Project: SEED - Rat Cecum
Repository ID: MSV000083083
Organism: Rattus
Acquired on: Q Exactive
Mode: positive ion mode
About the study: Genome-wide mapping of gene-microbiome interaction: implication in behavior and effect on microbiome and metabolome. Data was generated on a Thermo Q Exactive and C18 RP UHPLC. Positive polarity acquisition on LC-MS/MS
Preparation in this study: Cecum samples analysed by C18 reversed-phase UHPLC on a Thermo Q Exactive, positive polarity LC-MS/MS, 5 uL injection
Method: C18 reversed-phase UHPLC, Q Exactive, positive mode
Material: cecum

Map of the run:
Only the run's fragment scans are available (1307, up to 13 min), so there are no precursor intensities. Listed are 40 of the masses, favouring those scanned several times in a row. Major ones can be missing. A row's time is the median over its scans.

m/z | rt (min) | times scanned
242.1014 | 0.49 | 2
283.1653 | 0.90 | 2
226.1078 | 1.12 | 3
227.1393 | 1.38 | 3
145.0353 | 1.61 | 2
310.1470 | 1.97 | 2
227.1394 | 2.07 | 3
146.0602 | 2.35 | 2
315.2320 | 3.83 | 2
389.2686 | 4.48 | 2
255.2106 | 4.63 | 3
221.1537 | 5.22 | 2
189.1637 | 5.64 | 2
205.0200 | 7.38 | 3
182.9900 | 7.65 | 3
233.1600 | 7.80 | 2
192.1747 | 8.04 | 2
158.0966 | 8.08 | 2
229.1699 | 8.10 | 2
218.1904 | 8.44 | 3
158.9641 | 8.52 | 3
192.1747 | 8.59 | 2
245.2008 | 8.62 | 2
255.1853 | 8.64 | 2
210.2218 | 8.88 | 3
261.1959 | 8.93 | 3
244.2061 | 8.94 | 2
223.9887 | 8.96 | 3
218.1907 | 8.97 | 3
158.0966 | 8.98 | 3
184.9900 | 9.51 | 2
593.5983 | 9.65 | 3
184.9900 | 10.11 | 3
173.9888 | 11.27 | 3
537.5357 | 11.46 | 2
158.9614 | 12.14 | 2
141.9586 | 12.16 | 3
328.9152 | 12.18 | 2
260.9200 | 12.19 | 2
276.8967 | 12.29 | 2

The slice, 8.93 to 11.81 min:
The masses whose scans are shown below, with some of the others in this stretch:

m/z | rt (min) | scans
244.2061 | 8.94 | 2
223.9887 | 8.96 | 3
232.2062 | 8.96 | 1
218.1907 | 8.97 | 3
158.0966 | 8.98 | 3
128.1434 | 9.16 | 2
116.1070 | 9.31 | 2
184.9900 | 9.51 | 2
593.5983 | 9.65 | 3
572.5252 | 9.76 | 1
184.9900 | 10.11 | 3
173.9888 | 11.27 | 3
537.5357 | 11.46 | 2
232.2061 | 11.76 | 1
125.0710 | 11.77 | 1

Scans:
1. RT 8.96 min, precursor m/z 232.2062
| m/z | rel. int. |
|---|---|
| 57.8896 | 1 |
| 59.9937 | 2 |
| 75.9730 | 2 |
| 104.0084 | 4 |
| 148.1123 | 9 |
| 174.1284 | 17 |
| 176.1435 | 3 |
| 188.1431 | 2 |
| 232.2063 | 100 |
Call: The ion is C16H26N+. (p = 1.00).
Annotated peaks:
- 148.1123: C10H14N+
- 174.1284: C12H16N+
- 176.1435: C12H18N+
- 188.1431: C13H18N+
- 232.2063: C16H26N+ precursor

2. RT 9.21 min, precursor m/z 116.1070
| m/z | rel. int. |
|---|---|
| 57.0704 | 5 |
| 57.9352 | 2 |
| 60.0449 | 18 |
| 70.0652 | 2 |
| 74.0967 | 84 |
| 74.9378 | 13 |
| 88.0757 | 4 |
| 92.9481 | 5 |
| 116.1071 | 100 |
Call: The ion is C6H14NO+. (p = 1.00). Class: Carboxylic acids and derivatives.
Annotated peaks:
- 57.0704: C4H9+
- 60.0449: C2H6NO+
- 74.0967: C4H12N+
- 88.0757: C4H10NO+
- 116.1071: C6H14NO+ precursor

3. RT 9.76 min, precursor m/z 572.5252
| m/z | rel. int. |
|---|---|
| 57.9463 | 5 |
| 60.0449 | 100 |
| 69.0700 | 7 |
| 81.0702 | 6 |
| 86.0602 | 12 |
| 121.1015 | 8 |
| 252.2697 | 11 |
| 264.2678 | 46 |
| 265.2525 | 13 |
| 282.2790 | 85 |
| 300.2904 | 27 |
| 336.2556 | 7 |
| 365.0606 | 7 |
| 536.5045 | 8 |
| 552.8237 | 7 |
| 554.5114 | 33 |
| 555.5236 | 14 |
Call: Ion C34H70NO5+, likely [M+H]+ of C34H69NO5; structure open. (p = 0.97). Class: Sphingolipids.
Annotated peaks:
- 60.0449: C2H6NO+
- 69.0700: C5H9+
- 81.0702: C6H9+
- 86.0602: C4H8NO+
- 121.1015: C9H13+
- 264.2678: C18H34N+
- 265.2525: C18H33O+
- 282.2790: C18H36NO+
- 300.2904: C18H38NO2+
- 536.5045: C34H66NO3+

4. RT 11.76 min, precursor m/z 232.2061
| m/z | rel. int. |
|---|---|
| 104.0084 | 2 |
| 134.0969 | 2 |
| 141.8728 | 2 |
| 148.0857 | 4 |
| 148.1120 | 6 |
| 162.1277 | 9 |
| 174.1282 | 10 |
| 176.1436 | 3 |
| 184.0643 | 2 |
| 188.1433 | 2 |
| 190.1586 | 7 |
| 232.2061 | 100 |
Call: The ion is C16H26N+. (p = 0.99).
Annotated peaks:
- 134.0969: C9H12N+
- 148.1120: C10H14N+
- 162.1277: C11H16N+
- 174.1282: C12H16N+
- 176.1436: C12H18N+
- 188.1433: C13H18N+
- 190.1586: C13H20N+
- 232.2061: C16H26N+ precursor

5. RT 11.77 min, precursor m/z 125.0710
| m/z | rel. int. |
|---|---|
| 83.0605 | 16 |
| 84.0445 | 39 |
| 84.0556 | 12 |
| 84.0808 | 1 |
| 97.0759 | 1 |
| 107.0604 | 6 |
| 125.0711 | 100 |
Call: The ion is C6H9N2O+. (p = 1.00). Class: Diazines.
Annotated peaks:
- 83.0605: C4H7N2+
- 84.0445: C4H6NO+
- 107.0604: C6H7N2+
- 125.0711: C6H9N2O+ precursor

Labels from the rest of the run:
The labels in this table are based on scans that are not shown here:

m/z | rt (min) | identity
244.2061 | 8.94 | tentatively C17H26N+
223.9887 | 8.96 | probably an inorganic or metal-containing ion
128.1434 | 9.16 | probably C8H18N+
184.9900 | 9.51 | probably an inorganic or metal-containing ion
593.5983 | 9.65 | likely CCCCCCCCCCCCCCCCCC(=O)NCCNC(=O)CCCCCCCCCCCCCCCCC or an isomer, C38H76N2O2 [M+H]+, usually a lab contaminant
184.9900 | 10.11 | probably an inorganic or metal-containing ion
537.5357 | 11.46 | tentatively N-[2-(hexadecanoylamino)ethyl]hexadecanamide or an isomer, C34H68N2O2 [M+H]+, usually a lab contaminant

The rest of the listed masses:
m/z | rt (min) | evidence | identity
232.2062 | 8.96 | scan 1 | C16H26N+
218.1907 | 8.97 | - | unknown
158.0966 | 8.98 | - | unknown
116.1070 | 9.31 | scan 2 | C6H14NO+
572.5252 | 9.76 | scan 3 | probably C34H69NO5 [M+H]+
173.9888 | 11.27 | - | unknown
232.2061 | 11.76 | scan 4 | C16H26N+
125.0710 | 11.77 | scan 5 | C6H9N2O+